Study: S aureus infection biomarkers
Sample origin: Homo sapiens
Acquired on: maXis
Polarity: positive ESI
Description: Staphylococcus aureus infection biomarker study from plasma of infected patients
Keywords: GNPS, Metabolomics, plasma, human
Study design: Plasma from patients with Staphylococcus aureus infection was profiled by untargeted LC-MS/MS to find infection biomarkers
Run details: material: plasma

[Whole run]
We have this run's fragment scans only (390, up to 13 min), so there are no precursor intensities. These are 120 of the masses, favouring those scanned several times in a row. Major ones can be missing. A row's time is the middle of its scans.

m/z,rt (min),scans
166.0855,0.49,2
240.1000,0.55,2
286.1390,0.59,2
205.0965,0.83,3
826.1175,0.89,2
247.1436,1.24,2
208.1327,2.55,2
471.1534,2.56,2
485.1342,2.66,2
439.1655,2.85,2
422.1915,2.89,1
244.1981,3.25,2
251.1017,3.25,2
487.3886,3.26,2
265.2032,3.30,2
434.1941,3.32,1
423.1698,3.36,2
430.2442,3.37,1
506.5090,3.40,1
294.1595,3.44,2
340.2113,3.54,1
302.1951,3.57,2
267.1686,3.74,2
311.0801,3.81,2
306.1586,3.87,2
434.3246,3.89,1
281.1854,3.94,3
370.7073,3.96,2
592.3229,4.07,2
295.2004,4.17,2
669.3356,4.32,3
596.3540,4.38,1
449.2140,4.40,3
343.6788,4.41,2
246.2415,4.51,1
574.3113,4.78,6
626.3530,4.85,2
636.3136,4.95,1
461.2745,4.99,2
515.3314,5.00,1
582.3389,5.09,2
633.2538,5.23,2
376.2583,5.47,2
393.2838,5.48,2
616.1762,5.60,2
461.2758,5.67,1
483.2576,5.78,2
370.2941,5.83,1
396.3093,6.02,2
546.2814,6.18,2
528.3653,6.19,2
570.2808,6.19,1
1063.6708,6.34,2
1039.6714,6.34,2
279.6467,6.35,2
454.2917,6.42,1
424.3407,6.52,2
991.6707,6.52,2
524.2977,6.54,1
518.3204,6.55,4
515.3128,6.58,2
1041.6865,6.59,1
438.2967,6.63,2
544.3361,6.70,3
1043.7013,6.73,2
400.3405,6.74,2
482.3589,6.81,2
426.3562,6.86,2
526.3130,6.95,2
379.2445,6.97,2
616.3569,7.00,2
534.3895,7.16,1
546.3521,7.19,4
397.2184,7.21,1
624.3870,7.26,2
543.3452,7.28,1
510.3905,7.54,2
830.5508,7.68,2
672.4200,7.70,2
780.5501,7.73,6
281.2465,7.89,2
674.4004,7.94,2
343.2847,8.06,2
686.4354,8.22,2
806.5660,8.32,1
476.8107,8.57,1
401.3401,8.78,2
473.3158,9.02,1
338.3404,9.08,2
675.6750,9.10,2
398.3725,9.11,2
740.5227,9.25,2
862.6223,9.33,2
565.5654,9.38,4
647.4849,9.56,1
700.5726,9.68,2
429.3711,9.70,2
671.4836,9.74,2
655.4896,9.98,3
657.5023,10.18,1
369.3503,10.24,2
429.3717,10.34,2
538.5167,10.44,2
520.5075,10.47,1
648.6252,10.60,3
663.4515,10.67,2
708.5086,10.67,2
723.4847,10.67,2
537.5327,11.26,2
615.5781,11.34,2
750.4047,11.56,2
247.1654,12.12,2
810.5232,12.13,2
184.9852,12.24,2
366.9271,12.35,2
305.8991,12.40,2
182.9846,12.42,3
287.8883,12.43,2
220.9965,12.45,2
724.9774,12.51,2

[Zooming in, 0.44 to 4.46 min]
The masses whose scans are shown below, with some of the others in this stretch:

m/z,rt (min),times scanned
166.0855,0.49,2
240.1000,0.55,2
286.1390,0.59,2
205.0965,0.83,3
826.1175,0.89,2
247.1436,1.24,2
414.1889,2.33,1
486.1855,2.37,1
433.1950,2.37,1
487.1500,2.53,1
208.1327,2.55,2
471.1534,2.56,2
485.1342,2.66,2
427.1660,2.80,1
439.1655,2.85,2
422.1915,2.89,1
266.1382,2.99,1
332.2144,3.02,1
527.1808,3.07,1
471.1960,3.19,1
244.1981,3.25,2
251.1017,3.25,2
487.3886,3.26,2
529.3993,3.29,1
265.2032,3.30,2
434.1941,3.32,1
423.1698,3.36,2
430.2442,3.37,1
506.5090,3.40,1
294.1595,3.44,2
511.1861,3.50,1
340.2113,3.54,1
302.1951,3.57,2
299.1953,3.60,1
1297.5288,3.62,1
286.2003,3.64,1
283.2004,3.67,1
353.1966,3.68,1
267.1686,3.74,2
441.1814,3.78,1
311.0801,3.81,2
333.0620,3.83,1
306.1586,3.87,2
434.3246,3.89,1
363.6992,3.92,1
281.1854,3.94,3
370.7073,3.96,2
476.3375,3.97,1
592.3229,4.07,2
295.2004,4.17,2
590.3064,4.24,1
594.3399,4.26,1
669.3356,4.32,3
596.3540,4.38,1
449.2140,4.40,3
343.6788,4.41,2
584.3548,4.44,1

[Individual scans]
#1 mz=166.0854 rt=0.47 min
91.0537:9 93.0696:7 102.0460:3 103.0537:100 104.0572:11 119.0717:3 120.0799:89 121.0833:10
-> [M+H]+ of C9H11NO2; best candidate, uncertain: Phenylalanine, NC(Cc1ccccc1)C(=O)O.
Annotated peaks: 120.0799: C8H10N+ (CH2O2 lost); 103.0537: C8H7+ (CH5NO2 lost); 93.0696: C7H9+ (C2H3NO2 lost); 91.0537: C7H7+ (C2H5NO2 lost)
Candidates for C9H11NO2 [M+H]+, with the chance of each: Phenylalanine, NC(Cc1ccccc1)C(=O)O, p=67%; other, p=33%

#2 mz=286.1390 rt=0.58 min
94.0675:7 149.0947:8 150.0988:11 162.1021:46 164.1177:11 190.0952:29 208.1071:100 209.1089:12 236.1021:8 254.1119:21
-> Neutral losses: CH4O to 254.1119. Tentative formulas, best first: C12H20N3O5+ 0.27. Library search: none.

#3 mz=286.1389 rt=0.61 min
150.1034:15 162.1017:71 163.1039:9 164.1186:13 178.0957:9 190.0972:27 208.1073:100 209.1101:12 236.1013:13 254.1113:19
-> Fragments with one fitting formula: 162.1017 C9H12N3+. Tentative formulas, best first: C12H20N3O5+ 0.47. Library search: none.

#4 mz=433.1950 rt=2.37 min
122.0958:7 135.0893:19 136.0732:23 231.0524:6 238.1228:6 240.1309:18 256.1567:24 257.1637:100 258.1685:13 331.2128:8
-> Neutral losses: C6H8O6 to 257.1637. Fragments with one fitting formula: 122.0958 C8H12N+. Formula: undetermined. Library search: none.

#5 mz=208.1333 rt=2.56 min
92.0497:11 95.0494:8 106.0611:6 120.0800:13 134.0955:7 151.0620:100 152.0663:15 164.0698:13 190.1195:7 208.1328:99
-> Composition C12H18NO2+; not identified further.
Annotated peaks: 208.1328: C12H18NO2+ (precursor); 164.0698: C9H10NO2+ (C3H8 lost); 151.0620: C8H9NO2+•; 134.0955: C9H12N+ (C3H6O2 lost); 120.0800: C8H10N+ (C4H8O2 lost); 95.0494: C6H7O+ (C6H11NO lost); 92.0497: C6H6N+ (C6H12O2 lost)

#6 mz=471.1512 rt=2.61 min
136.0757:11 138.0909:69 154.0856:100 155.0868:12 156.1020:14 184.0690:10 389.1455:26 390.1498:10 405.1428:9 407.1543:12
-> Fragments with one fitting formula: 156.1020 C8H14NO2+, 154.0856 C8H12NO2+, 138.0909 C8H12NO+, 136.0757 C8H10NO+. Formula: undetermined. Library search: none.

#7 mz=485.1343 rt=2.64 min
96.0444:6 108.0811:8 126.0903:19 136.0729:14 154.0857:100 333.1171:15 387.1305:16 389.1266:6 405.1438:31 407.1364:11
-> Fragments with one fitting formula: 154.0857 C8H12NO2+, 108.0811 C7H10N+, 96.0444 C5H6NO+. Formula: undetermined. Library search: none.

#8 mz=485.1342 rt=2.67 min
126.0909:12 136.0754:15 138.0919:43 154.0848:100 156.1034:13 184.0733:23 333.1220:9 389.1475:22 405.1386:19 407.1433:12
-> Likely metal adduct ion.

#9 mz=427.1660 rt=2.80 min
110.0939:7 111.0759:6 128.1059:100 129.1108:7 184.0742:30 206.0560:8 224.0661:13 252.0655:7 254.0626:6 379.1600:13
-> C17H32ClN2O6S+; most likely C17H31ClN2O6S as [M+H]+. No structure assigned.
Annotated peaks: 379.1600: C16H28ClN2O6+ (CH4S lost); 224.0661: C11H12O5+•; 128.1059: C7H14NO+
Candidates for C17H31ClN2O6S [M+H]+, with the chance of each: CSC1OC(C(NC(=O)C2CCC(CO)CCN2)C(C)Cl)C(O)C(O)C1O, p=14%; CSC1OC(C(NC(=O)C2CC(CCO)CCN2)C(C)Cl)C(O)C(O)C1O (in silico), p=4%; CSC1OC(C(NC(=O)C2CC(CCCO)CN2)C(C)Cl)C(O)C(O)C1O (in silico), p=4%; other, p=78%

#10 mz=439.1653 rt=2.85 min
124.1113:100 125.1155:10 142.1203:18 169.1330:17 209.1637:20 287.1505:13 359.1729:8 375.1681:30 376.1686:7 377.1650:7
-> Fragments with one fitting formula: 169.1330 C9H17N2O+, 124.1113 C8H14N+. Formula: undetermined. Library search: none.

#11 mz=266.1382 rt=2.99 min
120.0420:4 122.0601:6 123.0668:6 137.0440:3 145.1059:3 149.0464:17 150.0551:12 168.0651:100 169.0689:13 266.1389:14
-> Composition C14H20NO4+; not identified further.
Annotated peaks: 266.1389: C14H20NO4+ (precursor); 168.0651: C8H10NO3+ (C6H10O lost); 150.0551: C8H8NO2+ (C6H12O2 lost); 149.0464: C8H7NO2+•; 122.0601: C7H8NO+ (C7H12O3 lost)

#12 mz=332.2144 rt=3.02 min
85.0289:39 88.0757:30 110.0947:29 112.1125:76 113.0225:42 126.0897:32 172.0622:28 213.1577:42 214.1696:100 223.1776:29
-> Fragments with one fitting formula: 113.0225 C5H5O3+, 88.0757 C4H10NO+. Formula: undetermined. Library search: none.

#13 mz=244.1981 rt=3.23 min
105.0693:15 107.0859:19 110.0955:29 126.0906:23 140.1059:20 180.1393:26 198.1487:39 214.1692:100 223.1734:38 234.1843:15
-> Formula: undetermined. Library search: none.

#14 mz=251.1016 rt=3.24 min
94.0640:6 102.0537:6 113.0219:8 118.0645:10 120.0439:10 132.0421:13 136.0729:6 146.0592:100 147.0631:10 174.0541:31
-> [M+H]+ of C12H14N2O4: 2-acetamido-4-(2-aminophenyl)-4-oxobutanoic acid, CC(=O)NC(CC(=O)c1ccccc1N)C(=O)O, or an isomer much like it. Likely class: Organooxygen compounds.
Annotated peaks: 174.0541: C10H8NO2+ (C2H7NO2 lost); 146.0592: C9H8NO+ (C3H7NO3 lost); 120.0439: C7H6NO+ (C5H9NO3 lost); 118.0645: C8H8N+ (C4H7NO4 lost); 113.0219: C5H5O3+ (C7H10N2O lost); 102.0537: C4H8NO2+ (C8H7NO2 lost); 94.0640: C6H8N+ (C6H7NO4 lost)
Candidates for C12H14N2O4 [M+H]+, with the chance of each: 2-acetamido-4-(2-aminophenyl)-4-oxobutanoic acid, CC(=O)NC(CC(=O)c1ccccc1N)C(=O)O, p=41%; other, p=59%

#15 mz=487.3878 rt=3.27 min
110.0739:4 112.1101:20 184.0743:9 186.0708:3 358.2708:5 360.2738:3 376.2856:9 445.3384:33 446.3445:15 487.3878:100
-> Formula: undetermined. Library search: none.

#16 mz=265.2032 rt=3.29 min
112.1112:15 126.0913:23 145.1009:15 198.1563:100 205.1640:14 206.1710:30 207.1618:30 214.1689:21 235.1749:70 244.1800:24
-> Fragments with one fitting formula: 126.0913 C7H12NO+, 112.1112 C7H14N+. Formula: undetermined. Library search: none.

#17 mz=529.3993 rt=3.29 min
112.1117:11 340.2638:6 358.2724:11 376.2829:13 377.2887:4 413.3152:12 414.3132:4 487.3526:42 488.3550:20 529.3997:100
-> Best structure, with high confidence: Rocuronium, C=CC[N+]1(C2CC3C4CCC5CC(O)C(N6CCOCC6)CC5(C)C4CCC3(C)C2OC(C)=O)CCCC1 (C32H53N2O4, [M]+).
Annotated peaks: 529.3997: C32H53N2O4+ (precursor); 487.3526: C29H47N2O4+ (C3H6 lost); 414.3132: C30H40N+; 413.3152: C26H41N2O2+ (C6H12O2 lost); 376.2829: C23H38NO3+ (C9H15NO lost); 358.2724: C23H36NO2+ (C9H17NO2 lost); 340.2638: C23H34NO+ (C9H19NO3 lost); 112.1117: C7H14N+
Candidates for C32H53N2O4 [M]+, with the chance of each: Rocuronium, C=CC[N+]1(C2CC3C4CCC5CC(O)C(N6CCOCC6)CC5(C)C4CCC3(C)C2OC(C)=O)CCCC1, p=91%; other, p=9%

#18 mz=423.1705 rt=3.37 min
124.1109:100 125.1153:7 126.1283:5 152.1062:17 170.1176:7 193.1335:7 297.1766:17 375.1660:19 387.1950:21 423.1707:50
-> Best ion formula, uncertain: C18H32ClN2O5S+.
Annotated peaks: 423.1707: C18H32ClN2O5S+ (precursor); 387.1950: C18H31N2O5S+ (HCl lost); 375.1660: C17H28ClN2O5+ (CH4S lost); 193.1335: C11H17N2O+; 170.1176: C9H16NO2+; 152.1062: C9H14NO+; 124.1109: C8H14N+
Candidates for C18H31ClN2O5S [M+H]+, with the chance of each: CCCC1=CC(C(=O)NC(C(C)Cl)C2OC(SC)C(O)C(O)C2O)N(C)C1, p=10%; CSC1OC(C(NC(=O)C2NCC2CCC2CC2)C(C)Cl)C(O)C(O)C1O, p=10%; CCCC1CC(C(=O)NC(C(C)Cl)C2OC(SC)C(O)C(O)C2=O)N(C)C1, p=6%; CSC1OC(C(NC(=O)C2CC(CC3CC3)CN2)C(C)Cl)C(O)C(O)C1O, p=5%; CCCC1=CCNC(C(=O)NC(C(C)Cl)C2OC(SC)C(O)C(O)C2O)C1, p=4%; other, p=65%

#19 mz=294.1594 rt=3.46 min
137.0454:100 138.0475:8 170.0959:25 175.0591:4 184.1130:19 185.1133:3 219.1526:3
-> Best ion formula, uncertain: C18H20N3O+. Some main peaks are unassigned, so the spectrum may be mixed.

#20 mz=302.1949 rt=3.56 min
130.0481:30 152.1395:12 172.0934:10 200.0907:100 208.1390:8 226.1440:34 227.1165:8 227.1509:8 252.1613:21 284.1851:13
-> Composition C15H28NO5+; not identified further.
Annotated peaks: 284.1851: C15H26NO4+ (H2O lost); 226.1440: C12H20NO3+ (C3H8O2 lost); 200.0907: C9H14NO4+ (C6H14O lost)

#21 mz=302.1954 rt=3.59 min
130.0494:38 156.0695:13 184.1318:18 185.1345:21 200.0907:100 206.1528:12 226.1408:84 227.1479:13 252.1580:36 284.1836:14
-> C15H28NO5+; most likely C15H27NO5 as [M+H]+. No structure assigned.
Annotated peaks: 284.1836: C15H26NO4+ (H2O lost); 252.1580: C14H22NO3+; 206.1528: C13H20NO+; 200.0907: C9H14NO4+ (C6H14O lost); 184.1318: C10H18NO2+ (C5H10O3 lost); 130.0494: C5H8NO3+ (C10H20O2 lost)

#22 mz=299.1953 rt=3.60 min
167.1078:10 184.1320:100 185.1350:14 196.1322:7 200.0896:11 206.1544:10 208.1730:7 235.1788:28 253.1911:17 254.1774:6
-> C15H27N2O4+; most likely C15H26N2O4 as [M+H]+. No structure assigned.
Annotated peaks: 253.1911: C14H25N2O2+ (CH2O2 lost); 235.1788: C14H23N2O+ (CH2O2 + H2O lost); 196.1322: C11H18NO2+ (C4H9NO2 lost); 184.1320: C10H18NO2+ (C5H9NO2 lost)

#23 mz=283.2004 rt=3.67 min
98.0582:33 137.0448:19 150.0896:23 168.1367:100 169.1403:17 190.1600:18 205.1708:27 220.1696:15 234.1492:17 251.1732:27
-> Neutral losses: CH4O to 251.1732. Formula: undetermined. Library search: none.

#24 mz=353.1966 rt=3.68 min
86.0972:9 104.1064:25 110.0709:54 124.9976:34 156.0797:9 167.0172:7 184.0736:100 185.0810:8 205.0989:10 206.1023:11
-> Fragments with one fitting formula: 156.0797 C11H10N+, 110.0709 C5H8N3+, 104.1064 C5H14NO+. Formula: undetermined. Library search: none.

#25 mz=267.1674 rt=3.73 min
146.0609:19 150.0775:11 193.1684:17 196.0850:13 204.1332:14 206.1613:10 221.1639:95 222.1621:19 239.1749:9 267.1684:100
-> Formula: undetermined. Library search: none.

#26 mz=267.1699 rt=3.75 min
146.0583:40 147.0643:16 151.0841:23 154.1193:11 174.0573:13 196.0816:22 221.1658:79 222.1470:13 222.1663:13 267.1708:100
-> Formula: undetermined. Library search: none.

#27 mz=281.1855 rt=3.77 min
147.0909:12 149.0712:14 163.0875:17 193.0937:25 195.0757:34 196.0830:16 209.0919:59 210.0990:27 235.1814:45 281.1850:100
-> Best ion formula, uncertain: C15H25N2O3+.
Annotated peaks: 281.1850: C15H25N2O3+ (precursor); 210.0990: C10H14N2O3+•; 209.0919: C10H13N2O3+ (C5H12 lost); 196.0830: C9H12N2O3+•; 195.0757: C9H11N2O3+ (C6H14 lost); 149.0712: C8H9N2O+ (C7H16O2 lost); 147.0909: C9H11N2+ (C6H14O3 lost)

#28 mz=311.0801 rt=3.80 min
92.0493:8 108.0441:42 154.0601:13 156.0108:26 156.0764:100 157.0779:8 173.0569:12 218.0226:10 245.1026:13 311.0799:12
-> Likely Sulfadimethoxine, COc1cc(NS(=O)(=O)c2ccc(N)cc2)nc(OC)n1 (C12H14N4O4S, [M+H]+). Likely class: Benzene and substituted derivatives.
Annotated peaks: 311.0799: C12H15N4O4S+ (precursor); 245.1026: C12H13N4O2+ (H2O2S lost); 218.0226: C6H8N3O4S+ from *S(=O)(=O)Nc1cc(OC)nc(OC)n1; 173.0569: C9H7N3O+•; 156.0764: C6H10N3O2+ from *Nc1cc(OC)nc(OC)n1; 156.0108: C6H6NO2S+ from *S(=O)(=O)c1ccc(N)cc1; 154.0601: C6H8N3O2+ from *Nc1cc(OC)nc(OC)n1; 108.0441: C6H6NO+; 92.0493: C6H6N+ from *c1ccc(N)cc1
Candidates for C12H14N4O4S [M+H]+, with the chance of each: Sulfadimethoxine, COc1cc(NS(=O)(=O)c2ccc(N)cc2)nc(OC)n1, p=78%; sulphamoprine, COc1cc(OC)nc(NS(=O)(=O)c2ccc(N)cc2)n1, p=9%; Sulfadoxine, COc1ncnc(NS(=O)(=O)c2ccc(N)cc2)c1OC, p=5%; other, p=8%

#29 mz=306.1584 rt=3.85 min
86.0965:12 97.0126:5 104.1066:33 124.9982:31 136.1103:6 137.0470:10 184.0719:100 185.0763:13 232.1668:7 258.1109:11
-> Fragments with one fitting formula: 104.1066 C5H14NO+, 86.0965 C5H12N+. Formula: undetermined. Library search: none.

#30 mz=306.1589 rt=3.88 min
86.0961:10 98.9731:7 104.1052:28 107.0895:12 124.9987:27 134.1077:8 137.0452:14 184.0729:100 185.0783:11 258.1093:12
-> Fragments with one fitting formula: 86.0961 C5H12N+. Formula: undetermined. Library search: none.

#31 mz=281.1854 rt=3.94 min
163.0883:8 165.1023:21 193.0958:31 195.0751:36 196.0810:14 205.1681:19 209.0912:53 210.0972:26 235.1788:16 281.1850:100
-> Best ion formula, uncertain: C15H25N2O3+.
Annotated peaks: 281.1850: C15H25N2O3+ (precursor); 235.1788: C14H23N2O+ (CH2O2 lost); 209.0912: C10H13N2O3+ (C5H12 lost); 195.0751: C9H11N2O3+ (C6H14 lost); 193.0958: C10H13N2O2+ (C5H12O lost); 165.1023: C9H13N2O+ (C6H12O2 lost)

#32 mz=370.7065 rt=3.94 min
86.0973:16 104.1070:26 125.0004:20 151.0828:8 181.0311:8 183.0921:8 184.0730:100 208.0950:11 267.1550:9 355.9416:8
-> Fragments with one fitting formula: 104.1070 C5H14NO+. Formula: undetermined. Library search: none.

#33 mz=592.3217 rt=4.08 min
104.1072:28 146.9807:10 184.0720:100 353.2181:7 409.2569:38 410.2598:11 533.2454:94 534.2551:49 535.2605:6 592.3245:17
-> Fragments with one fitting formula: 104.1072 C5H14NO+. Tentative formulas, best first: C30H46N3O9+ 0.19. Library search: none.

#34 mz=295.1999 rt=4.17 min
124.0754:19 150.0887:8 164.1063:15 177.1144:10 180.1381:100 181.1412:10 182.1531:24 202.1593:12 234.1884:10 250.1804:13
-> Best ion formula, uncertain: C16H27N2O3+.
Annotated peaks: 250.1804: C15H24NO2+ (CH3NO lost); 182.1531: C11H20NO+ (C5H7NO2 lost); 180.1381: C11H18NO+ (C5H9NO2 lost); 164.1063: C10H14NO+ (C6H13NO2 lost); 124.0754: C7H10NO+ (C9H17NO2 lost)
Candidates for C16H26N2O3 [M+H]+, with the chance of each: O=C1CCCC2C3CCCN4CCCC(C34)C(C(O)O)N12, p=6%; CCCCC12CN(C(C)=O)CC(C)(CN(C(C)=O)C1)C2=O, p=5%; other, p=89%

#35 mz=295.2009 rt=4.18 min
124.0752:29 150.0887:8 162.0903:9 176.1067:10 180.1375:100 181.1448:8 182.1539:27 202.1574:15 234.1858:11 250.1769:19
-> Best ion formula, uncertain: C16H27N2O3+.
Annotated peaks: 202.1574: C14H20N+ (C2H7NO3 lost); 182.1539: C11H20NO+ (C5H7NO2 lost); 180.1375: C11H18NO+ (C5H9NO2 lost); 176.1067: C11H14NO+ (C5H13NO2 lost); 162.0903: C10H12NO+ (C6H15NO2 lost); 124.0752: C7H10NO+ (C9H17NO2 lost)
Candidates for C16H26N2O3 [M+H]+, with the chance of each: O=C1CCCC2C3CCCN4CCCC(C34)C(C(O)O)N12, p=6%; CCCCC12CN(C(C)=O)CC(C)(CN(C(C)=O)C1)C2=O, p=5%; other, p=89%

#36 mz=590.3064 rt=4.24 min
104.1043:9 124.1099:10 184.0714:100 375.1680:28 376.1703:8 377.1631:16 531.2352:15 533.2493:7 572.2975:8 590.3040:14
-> Best ion formula, uncertain: C28H49NO10P+.
Annotated peaks: 590.3040: C28H49NO10P+ (precursor); 572.2975: C28H47NO9P+ (H2O lost); 533.2493: C25H42O10P+ (C3H7N lost); 531.2352: C25H40O10P+ (C3H9N lost)

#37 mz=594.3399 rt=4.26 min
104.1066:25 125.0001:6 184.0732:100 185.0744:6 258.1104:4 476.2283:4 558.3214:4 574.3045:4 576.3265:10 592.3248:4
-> Tentative formulas, best first: C28H53NO10P+ 0.80. Top candidate: [M+H]+ of C28H52NO10P. If C28H53NO10P+: peaks explained: 576.3265 C28H51NO9P+, 125.0001 C2H6O4P+, 104.1066 C5H14NO+. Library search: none.

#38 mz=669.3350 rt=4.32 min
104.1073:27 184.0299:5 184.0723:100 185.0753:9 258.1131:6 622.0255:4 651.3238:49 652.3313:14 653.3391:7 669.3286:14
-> Neutral losses: H2O to 651.3238. Fragments with one fitting formula: 104.1073 C5H14NO+. Tentative formulas, best first: C36H49N2O10+ 0.31. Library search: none.

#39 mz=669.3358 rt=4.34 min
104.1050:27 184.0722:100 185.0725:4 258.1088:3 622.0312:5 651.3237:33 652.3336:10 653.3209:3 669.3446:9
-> Neutral losses: H2O to 651.3237. Formula: undetermined. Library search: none.

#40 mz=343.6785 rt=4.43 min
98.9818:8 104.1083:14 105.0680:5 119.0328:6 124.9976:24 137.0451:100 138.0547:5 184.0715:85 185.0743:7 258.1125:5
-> Fragments with one fitting formula: 138.0547 C7H8NO2+, 137.0451 C5H5N4O+. Formula: undetermined. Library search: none.

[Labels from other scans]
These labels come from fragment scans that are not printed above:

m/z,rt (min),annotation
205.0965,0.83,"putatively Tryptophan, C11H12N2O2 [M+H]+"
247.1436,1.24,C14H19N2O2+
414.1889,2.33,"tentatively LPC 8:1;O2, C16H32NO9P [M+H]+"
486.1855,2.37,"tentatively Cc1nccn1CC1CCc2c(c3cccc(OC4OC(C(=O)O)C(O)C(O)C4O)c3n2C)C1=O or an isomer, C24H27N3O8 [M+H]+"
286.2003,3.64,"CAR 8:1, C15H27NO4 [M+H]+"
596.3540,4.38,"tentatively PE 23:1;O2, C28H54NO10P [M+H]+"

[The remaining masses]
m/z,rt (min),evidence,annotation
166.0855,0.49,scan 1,"tentatively Phenylalanine, C9H11NO2 [M+H]+"
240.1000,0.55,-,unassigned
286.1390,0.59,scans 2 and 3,unassigned
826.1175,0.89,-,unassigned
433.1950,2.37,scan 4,unassigned
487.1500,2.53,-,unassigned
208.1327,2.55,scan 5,C12H18NO2+
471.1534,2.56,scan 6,unassigned
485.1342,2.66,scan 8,probably a metal adduct ion
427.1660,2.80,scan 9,probably C17H31ClN2O6S [M+H]+
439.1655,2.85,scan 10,unassigned
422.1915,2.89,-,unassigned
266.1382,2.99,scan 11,C14H20NO4+
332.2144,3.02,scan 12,unassigned
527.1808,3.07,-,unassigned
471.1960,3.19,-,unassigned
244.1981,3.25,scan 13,unassigned
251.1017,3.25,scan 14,"2-acetamido-4-(2-aminophenyl)-4-oxobutanoic acid or an isomer, C12H14N2O4 [M+H]+"
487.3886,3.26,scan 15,unassigned
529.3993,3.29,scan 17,"Rocuronium, C32H53N2O4 [M]+"
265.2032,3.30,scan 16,unassigned
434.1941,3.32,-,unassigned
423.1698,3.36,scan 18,tentatively C18H32ClN2O5S+
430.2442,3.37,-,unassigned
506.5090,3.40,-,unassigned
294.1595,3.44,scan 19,tentatively C18H20N3O+ (the spectrum may be mixed)
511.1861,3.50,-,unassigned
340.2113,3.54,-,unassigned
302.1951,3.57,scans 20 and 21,probably C15H27NO5 [M+H]+
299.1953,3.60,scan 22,probably C15H26N2O4 [M+H]+
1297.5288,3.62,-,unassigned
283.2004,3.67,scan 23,unassigned
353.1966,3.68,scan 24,unassigned
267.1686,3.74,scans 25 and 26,unassigned
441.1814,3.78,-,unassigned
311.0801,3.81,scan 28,"likely Sulfadimethoxine, C12H14N4O4S [M+H]+, often an added standard"
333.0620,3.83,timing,"probably [M+Na]+ of the molecule that gives 311.0801 (likely Sulfadimethoxine), often an added standard"
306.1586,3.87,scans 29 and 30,unassigned
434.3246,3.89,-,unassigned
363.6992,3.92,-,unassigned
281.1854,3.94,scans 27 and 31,tentatively C15H25N2O3+
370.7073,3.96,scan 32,unassigned
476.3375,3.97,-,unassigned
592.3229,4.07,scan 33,unassigned
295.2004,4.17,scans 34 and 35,tentatively C16H27N2O3+
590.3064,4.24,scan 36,tentatively C28H49NO10P+
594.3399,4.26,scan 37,unassigned
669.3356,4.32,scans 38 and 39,unassigned
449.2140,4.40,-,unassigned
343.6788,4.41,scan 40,unassigned
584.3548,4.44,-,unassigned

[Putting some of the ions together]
- At 3.81 min, 2 masses probably come from one molecule, likely Sulfadimethoxine (C12H14N4O4S), often an added standard: 311.0801 [M+H]+ and 333.0620 [M+Na]+.